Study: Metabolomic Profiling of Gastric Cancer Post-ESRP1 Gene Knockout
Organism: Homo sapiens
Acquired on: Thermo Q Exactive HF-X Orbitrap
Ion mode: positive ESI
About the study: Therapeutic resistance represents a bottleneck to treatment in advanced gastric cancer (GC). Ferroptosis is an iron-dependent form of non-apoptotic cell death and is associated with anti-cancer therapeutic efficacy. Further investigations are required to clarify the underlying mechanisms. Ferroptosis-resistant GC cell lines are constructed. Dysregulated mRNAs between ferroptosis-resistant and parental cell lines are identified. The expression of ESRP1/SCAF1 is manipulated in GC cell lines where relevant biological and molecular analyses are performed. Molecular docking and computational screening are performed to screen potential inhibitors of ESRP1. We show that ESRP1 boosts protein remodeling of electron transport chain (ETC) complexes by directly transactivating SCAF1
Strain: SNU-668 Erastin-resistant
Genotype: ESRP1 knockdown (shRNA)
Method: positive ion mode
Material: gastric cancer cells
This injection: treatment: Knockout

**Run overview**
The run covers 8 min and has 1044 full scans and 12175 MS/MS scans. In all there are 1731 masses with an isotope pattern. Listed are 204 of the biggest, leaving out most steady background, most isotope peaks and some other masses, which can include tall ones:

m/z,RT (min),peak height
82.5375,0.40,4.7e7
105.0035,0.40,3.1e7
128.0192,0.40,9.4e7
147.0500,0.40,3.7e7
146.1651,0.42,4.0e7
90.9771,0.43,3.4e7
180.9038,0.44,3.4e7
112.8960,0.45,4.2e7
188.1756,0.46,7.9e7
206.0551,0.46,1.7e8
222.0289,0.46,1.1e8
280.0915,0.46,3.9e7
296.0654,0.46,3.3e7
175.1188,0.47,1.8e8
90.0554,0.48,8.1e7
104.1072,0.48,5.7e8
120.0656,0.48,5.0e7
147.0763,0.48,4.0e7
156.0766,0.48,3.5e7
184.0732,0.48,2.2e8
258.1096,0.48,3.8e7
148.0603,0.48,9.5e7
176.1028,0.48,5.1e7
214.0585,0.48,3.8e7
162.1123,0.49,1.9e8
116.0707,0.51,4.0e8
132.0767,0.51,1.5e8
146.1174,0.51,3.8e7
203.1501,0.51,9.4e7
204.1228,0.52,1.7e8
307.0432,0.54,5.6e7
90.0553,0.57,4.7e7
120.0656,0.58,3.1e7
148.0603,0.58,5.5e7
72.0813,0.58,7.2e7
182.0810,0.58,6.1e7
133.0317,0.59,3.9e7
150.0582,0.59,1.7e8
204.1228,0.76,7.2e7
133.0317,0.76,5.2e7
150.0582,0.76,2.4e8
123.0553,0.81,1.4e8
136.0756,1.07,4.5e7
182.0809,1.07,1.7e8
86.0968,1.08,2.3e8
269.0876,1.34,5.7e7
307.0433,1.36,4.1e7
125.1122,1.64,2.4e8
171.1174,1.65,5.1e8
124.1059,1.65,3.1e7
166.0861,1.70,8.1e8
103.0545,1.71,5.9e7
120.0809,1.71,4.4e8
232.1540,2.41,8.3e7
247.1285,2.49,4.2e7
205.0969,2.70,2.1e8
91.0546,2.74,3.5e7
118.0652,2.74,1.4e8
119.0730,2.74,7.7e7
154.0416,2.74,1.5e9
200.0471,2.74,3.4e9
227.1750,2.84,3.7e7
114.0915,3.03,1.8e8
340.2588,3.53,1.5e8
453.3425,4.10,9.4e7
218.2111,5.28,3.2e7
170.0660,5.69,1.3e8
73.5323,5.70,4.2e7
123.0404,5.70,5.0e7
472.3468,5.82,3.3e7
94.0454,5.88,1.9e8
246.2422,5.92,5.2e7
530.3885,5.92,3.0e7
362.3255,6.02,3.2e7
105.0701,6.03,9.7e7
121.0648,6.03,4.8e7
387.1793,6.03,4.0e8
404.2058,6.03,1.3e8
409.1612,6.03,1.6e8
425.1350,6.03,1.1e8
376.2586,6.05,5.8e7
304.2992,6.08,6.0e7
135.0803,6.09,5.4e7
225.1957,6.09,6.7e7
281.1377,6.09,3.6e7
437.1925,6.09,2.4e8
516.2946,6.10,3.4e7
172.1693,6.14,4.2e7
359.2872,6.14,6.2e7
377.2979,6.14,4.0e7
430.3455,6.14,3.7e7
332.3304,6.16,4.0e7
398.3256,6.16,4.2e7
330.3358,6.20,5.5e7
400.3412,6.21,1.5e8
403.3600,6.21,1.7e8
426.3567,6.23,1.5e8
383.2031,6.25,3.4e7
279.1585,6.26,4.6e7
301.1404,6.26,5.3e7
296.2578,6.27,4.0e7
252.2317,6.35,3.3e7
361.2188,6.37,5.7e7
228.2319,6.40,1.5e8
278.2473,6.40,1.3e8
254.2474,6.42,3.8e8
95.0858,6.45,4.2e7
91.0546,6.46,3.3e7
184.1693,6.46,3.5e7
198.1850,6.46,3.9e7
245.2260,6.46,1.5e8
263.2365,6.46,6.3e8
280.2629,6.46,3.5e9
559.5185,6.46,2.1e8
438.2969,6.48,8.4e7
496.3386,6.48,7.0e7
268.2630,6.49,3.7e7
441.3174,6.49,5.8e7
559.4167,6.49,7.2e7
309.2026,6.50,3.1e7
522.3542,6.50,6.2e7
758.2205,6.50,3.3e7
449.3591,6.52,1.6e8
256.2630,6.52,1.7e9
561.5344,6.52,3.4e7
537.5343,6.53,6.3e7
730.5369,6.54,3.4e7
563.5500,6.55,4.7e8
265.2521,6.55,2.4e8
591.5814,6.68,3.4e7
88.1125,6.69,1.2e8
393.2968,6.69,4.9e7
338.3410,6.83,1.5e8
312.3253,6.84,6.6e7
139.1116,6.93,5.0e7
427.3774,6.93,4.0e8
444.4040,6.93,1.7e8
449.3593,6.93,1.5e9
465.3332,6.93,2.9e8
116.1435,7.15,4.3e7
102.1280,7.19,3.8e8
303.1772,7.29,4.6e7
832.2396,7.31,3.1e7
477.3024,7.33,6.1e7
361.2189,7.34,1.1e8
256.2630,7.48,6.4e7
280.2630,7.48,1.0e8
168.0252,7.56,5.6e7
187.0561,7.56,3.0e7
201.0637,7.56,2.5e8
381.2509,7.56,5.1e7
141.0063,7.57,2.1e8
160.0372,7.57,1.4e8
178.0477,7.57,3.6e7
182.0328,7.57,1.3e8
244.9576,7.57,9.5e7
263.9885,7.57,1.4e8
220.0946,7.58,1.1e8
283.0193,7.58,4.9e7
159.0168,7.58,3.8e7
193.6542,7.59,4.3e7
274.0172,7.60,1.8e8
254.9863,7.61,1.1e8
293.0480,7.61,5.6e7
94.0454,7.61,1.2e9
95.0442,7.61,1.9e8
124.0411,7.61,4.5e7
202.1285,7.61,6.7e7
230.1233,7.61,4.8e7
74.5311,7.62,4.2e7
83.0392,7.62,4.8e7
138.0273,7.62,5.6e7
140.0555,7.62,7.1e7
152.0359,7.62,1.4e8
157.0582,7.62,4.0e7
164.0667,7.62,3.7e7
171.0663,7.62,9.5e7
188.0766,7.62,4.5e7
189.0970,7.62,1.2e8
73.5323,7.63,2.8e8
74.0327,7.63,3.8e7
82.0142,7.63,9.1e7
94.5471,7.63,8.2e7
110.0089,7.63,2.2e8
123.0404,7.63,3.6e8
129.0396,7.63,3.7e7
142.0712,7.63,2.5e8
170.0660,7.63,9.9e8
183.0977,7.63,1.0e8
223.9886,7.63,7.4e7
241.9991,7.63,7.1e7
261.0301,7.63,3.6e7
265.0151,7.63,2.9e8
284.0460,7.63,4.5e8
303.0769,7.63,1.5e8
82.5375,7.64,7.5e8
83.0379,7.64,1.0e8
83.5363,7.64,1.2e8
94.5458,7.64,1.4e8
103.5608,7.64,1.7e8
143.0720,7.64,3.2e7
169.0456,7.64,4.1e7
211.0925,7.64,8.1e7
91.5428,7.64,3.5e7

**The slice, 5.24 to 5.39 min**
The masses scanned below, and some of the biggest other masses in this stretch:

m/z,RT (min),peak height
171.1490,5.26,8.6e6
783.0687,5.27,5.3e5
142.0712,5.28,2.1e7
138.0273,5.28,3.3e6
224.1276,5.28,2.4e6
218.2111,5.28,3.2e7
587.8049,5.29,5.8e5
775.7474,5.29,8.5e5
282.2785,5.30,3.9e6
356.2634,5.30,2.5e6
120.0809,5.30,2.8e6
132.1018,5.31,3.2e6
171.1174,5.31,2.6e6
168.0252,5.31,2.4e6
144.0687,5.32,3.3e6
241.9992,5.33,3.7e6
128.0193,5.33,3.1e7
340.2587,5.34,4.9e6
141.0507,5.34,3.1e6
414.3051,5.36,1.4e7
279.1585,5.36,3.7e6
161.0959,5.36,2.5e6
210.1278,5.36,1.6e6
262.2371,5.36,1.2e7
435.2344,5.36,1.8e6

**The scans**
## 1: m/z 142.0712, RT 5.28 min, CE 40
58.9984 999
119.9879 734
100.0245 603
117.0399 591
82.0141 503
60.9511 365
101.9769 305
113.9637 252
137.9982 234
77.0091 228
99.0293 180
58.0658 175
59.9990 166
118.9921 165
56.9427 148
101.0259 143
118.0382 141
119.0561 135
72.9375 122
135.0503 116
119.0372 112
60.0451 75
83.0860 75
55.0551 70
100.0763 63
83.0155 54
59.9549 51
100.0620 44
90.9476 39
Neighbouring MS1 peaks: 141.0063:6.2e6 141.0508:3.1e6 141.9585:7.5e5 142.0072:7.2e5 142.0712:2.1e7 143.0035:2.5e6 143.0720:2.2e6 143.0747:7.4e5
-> Neutral losses: C3H6 to 100.0245.

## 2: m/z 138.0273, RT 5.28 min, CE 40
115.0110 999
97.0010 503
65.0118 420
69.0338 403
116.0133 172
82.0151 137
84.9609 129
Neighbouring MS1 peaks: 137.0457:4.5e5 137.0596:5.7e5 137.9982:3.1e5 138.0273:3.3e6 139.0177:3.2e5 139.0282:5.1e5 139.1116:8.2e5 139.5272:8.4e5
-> Reads as magnesium adduct ion (MgC4H6N2O2+). Estimated probability 0.81.

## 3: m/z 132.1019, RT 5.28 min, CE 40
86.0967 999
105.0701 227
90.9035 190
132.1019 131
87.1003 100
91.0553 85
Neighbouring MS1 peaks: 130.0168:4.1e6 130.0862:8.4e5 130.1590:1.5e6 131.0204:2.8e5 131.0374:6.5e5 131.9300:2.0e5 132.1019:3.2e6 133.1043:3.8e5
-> Ion C6H14NO2+, likely [M+H]+ of C6H13NO2; structure open. Estimated probability 0.79.
Candidates for C6H13NO2 [M+H]+, with the chance of each:
  Leucine, CC(C)CC(N)C(=O)O 0.27
  other 0.73
Annotated peaks:
  m/z 86.0967 C5H12N+
  m/z 132.1019 precursor

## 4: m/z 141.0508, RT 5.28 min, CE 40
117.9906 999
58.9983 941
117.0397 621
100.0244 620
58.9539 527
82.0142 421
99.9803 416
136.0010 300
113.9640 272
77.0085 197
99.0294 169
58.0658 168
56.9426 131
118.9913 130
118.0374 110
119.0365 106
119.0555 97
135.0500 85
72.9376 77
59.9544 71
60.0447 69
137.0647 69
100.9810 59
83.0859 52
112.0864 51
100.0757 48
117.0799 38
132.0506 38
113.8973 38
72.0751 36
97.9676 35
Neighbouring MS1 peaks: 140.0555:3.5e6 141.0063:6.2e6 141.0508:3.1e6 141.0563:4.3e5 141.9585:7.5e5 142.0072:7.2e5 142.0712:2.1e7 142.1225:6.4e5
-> Reads as magnesium adduct ion (MgC4H9N2O2+). Estimated probability 0.75. The spectrum may be mixed.

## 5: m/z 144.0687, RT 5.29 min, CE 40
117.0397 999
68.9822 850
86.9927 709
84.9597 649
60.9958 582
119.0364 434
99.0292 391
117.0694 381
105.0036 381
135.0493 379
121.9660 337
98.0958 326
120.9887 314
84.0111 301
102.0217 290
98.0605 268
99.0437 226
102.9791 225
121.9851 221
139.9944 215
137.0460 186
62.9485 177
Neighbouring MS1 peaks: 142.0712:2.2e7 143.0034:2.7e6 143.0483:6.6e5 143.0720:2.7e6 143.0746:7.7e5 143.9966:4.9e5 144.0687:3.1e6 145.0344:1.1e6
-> Neutral losses: C3H6 to 102.0217.

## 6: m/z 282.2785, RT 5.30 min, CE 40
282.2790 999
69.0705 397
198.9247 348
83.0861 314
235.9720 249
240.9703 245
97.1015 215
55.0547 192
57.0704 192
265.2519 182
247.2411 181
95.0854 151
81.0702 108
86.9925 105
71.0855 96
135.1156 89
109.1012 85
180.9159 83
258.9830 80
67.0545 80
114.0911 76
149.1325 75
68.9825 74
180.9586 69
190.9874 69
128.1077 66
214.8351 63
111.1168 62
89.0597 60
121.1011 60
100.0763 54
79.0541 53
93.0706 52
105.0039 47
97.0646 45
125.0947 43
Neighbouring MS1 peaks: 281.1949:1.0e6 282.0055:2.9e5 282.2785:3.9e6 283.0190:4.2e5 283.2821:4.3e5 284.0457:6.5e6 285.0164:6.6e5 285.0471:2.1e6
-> Composition C18H36NO+; not identified further. Estimated probability 1.00.
Annotated peaks:
  m/z 55.0547 C4H7+
  m/z 57.0704 C4H9+
  m/z 67.0545 C5H7+
  m/z 69.0705 C5H9+
  m/z 71.0855 C5H11+
  m/z 79.0541 C6H7+
  m/z 81.0702 C6H9+
  m/z 83.0861 C6H11+
  m/z 93.0706 C7H9+
  m/z 95.0854 C7H11+
  m/z 97.0646 C6H9O+
  m/z 97.1015 C7H13+
  m/z 100.0763 C5H10NO+
  m/z 109.1012 C8H13+
  m/z 111.1168 C8H15+
  m/z 114.0911 C6H12NO+
  m/z 121.1011 C9H13+
  m/z 128.1077 C7H14NO+
  m/z 149.1325 C11H17+
  m/z 265.2519 C18H33O+
  m/z 282.2790 precursor

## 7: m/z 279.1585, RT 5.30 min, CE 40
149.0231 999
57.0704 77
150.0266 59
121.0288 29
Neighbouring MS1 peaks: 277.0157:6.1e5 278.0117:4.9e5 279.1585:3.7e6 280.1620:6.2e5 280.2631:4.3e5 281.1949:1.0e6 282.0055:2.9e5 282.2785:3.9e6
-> Tentatively Dibutyl phthalate, CCCCOC(=O)c1ccccc1C(=O)OCCCC or a related isomer (C16H22O4, [M+H]+). Estimated probability 0.56.
Annotated peaks:
  m/z 57.0704 C4H9+
  m/z 149.0231 C8H5O3+

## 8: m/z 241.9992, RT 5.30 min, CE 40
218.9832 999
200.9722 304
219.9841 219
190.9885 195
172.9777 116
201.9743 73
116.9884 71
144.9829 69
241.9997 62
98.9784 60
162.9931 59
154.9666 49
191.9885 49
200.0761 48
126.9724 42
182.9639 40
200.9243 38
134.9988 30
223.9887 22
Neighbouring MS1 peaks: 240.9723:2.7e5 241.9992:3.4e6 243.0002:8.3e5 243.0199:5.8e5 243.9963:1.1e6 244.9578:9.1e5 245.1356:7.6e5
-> Likely inorganic or metal-containing ion. Estimated probability 0.80.

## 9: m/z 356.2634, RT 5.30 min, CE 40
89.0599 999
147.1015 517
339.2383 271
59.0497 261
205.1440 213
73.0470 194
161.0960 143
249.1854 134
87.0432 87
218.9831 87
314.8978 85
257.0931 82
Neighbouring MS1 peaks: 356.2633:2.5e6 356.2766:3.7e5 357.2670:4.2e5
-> Ion C16H38NO7+, likely [M+NH4]+ of C16H34O7; structure open. Estimated probability 0.93.
Candidates for C16H34O7 [M+NH4]+, with the chance of each:
  CC(O)COC(C)COC(C)COC(C)COCCOCCO 0.11
  CC(CO)OCC(C)OCC(C)OCC(C)OCCOCCO (in silico) 0.04
  other 0.85
Annotated peaks:
  m/z 59.0497 C3H7O+
  m/z 87.0432 C4H7O2+
  m/z 89.0599 C4H9O2+
  m/z 147.1015 C7H15O3+
  m/z 161.0960 C11H13O+
  m/z 339.2383 C16H35O7+

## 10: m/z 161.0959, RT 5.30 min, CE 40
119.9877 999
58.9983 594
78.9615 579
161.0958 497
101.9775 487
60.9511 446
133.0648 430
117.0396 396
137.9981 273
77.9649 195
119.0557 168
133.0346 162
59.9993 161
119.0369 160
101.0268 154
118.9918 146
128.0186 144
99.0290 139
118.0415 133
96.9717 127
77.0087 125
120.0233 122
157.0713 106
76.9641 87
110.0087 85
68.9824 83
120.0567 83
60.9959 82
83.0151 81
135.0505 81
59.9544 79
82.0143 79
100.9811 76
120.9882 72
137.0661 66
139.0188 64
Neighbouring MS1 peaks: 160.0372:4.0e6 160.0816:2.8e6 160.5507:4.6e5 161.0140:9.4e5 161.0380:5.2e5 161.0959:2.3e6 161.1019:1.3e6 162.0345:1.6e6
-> Ion formula probably C11H13O+. Much of the strong signal is not assigned to this ion. The spectrum may be mixed.

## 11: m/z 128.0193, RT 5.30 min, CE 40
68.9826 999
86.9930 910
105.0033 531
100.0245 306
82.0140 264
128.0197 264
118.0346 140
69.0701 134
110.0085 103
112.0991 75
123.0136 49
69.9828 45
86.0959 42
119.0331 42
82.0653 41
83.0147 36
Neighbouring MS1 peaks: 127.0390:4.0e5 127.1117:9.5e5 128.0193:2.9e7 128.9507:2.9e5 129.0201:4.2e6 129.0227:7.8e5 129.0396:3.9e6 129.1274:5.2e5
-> Reads as magnesium adduct ion (MgC3H6NO3+). Estimated probability 0.82.

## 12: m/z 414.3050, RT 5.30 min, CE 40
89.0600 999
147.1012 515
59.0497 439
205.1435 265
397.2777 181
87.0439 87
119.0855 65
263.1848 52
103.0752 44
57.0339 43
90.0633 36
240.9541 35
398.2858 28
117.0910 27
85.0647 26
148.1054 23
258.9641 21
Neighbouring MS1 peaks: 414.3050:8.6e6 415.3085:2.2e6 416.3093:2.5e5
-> Ion C19H44NO8+, likely [M+NH4]+ of C19H40O8; structure open. Estimated probability 0.75.
Annotated peaks:
  m/z 57.0339 C3H5O+
  m/z 59.0497 C3H7O+
  m/z 87.0439 C4H7O2+
  m/z 89.0600 C4H9O2+
  m/z 103.0752 C5H11O2+
  m/z 119.0855 C9H11+
  m/z 147.1012 C7H15O3+
  m/z 205.1435 C10H21O4+

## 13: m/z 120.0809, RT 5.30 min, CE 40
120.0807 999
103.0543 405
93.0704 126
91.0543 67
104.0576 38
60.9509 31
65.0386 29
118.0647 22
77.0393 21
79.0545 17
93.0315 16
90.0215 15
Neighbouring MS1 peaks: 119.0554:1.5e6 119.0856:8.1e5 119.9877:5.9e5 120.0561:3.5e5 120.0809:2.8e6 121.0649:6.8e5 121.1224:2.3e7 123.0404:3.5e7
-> Composition C8H10N+; not identified further. Estimated probability 1.00.
Annotated peaks:
  m/z 65.0386 C5H5+
  m/z 77.0393 C6H5+
  m/z 79.0545 C6H7+
  m/z 91.0543 C7H7+
  m/z 93.0704 C7H9+
  m/z 103.0543 C8H7+
  m/z 120.0807 precursor

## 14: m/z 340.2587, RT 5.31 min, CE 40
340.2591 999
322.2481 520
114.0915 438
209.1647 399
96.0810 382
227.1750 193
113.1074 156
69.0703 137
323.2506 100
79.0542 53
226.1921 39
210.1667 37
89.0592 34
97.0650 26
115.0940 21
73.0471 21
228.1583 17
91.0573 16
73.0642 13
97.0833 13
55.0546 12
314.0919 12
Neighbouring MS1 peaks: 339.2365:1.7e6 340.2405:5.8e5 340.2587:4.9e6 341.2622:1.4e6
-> Likely O=C1CCCCCNC(=O)CCCCCNC(=O)CCCCCN1 (C18H33N3O3, [M+H]+). Estimated probability 0.75.
Candidates for C18H33N3O3 [M+H]+, with the chance of each:
  O=C1CCCCCNC(=O)CCCCCNC(=O)CCCCCN1 0.75
  other 0.25
Annotated peaks:
  m/z 69.0703 C5H9+
  m/z 79.0542 C6H7+
  m/z 96.0810 C6H10N+
  m/z 97.0650 C6H9O+
  m/z 113.1074 C6H13N2+
  m/z 114.0915 C6H12NO+
  m/z 209.1647 C12H21N2O+
  m/z 226.1921 C12H24N3O+
  m/z 227.1750 C12H23N2O2+
  m/z 322.2481 C18H32N3O2+
  m/z 340.2591 precursor

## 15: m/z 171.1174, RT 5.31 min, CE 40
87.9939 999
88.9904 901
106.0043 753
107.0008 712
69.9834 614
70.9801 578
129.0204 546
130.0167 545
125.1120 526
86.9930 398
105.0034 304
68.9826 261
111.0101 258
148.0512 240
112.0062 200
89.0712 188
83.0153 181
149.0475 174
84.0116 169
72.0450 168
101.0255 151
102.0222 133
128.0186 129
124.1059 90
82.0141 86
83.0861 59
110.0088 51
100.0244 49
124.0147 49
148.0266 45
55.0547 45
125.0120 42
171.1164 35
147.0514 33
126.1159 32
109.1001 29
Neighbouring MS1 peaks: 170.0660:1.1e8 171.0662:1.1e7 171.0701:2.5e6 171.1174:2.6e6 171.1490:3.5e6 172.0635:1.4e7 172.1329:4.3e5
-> Neutral losses: CH2O2 to 125.1120. The spectrum may be mixed.

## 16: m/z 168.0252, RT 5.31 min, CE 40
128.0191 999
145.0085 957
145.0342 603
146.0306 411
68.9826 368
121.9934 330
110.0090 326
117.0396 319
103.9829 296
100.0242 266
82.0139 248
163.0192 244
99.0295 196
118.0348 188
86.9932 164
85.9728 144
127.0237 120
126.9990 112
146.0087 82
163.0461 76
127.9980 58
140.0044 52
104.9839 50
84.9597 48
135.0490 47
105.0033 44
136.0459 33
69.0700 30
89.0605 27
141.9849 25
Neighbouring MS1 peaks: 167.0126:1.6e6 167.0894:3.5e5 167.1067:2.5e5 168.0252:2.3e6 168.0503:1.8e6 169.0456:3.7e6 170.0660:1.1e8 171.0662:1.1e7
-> Reads as magnesium adduct ion (MgC4H6N3O3+). Estimated probability 0.53.

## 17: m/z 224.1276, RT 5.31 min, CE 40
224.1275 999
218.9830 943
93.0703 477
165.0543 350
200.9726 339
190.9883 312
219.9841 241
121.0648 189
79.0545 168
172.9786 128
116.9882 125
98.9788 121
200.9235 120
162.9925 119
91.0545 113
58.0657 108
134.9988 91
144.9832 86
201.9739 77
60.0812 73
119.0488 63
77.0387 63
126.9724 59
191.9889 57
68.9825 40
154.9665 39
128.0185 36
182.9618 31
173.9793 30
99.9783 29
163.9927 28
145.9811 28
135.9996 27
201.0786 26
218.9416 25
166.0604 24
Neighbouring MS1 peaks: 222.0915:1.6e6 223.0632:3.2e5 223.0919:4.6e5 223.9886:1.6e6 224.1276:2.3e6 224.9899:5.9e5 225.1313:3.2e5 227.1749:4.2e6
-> Ion formula probably C12H18NO3+. Much of the strong signal is not assigned to this ion.

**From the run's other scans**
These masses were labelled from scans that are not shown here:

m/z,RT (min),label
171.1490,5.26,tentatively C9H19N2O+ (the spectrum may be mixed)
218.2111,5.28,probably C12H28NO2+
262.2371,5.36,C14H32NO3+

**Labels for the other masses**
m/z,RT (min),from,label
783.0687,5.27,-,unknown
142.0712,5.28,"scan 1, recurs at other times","unknown (perhaps background, or a peak's tail)"
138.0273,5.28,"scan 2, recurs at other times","probably a magnesium adduct ion (perhaps background, or a peak's tail)"
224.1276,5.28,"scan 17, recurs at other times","tentatively C12H18NO3+ (the spectrum may be mixed) (perhaps background, or a peak's tail)"
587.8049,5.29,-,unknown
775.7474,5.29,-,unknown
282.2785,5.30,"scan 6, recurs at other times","C18H36NO+ (perhaps background, or a peak's tail)"
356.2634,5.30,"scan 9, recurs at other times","probably C16H34O7 [M+NH4]+ (perhaps background, or a peak's tail)"
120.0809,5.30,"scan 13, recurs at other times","C8H10N+ (perhaps background, or a peak's tail)"
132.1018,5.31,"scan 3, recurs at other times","probably C6H13NO2 [M+H]+ (perhaps background, or a peak's tail)"
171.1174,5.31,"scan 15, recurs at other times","unknown (perhaps background, or a peak's tail)"
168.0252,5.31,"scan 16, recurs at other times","probably a magnesium adduct ion (perhaps background, or a peak's tail)"
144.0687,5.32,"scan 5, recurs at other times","unknown (perhaps background, or a peak's tail)"
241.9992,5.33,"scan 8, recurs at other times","probably an inorganic or metal-containing ion (perhaps background, or a peak's tail)"
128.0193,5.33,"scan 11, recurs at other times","probably a magnesium adduct ion (perhaps background, or a peak's tail)"
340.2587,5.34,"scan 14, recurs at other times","likely O=C1CCCCCNC(=O)CCCCCNC(=O)CCCCCN1, C18H33N3O3 [M+H]+, usually a lab contaminant (perhaps background, or a peak's tail)"
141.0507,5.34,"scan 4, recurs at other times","probably a magnesium adduct ion (perhaps background, or a peak's tail)"
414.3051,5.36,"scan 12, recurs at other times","probably C19H40O8 [M+NH4]+ (perhaps background, or a peak's tail)"
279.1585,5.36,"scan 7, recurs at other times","tentatively Dibutyl phthalate or an isomer, C16H22O4 [M+H]+, usually a lab contaminant (perhaps background, or a peak's tail)"
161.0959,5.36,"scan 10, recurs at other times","tentatively C11H13O+ (the spectrum may be mixed) (perhaps background, or a peak's tail)"
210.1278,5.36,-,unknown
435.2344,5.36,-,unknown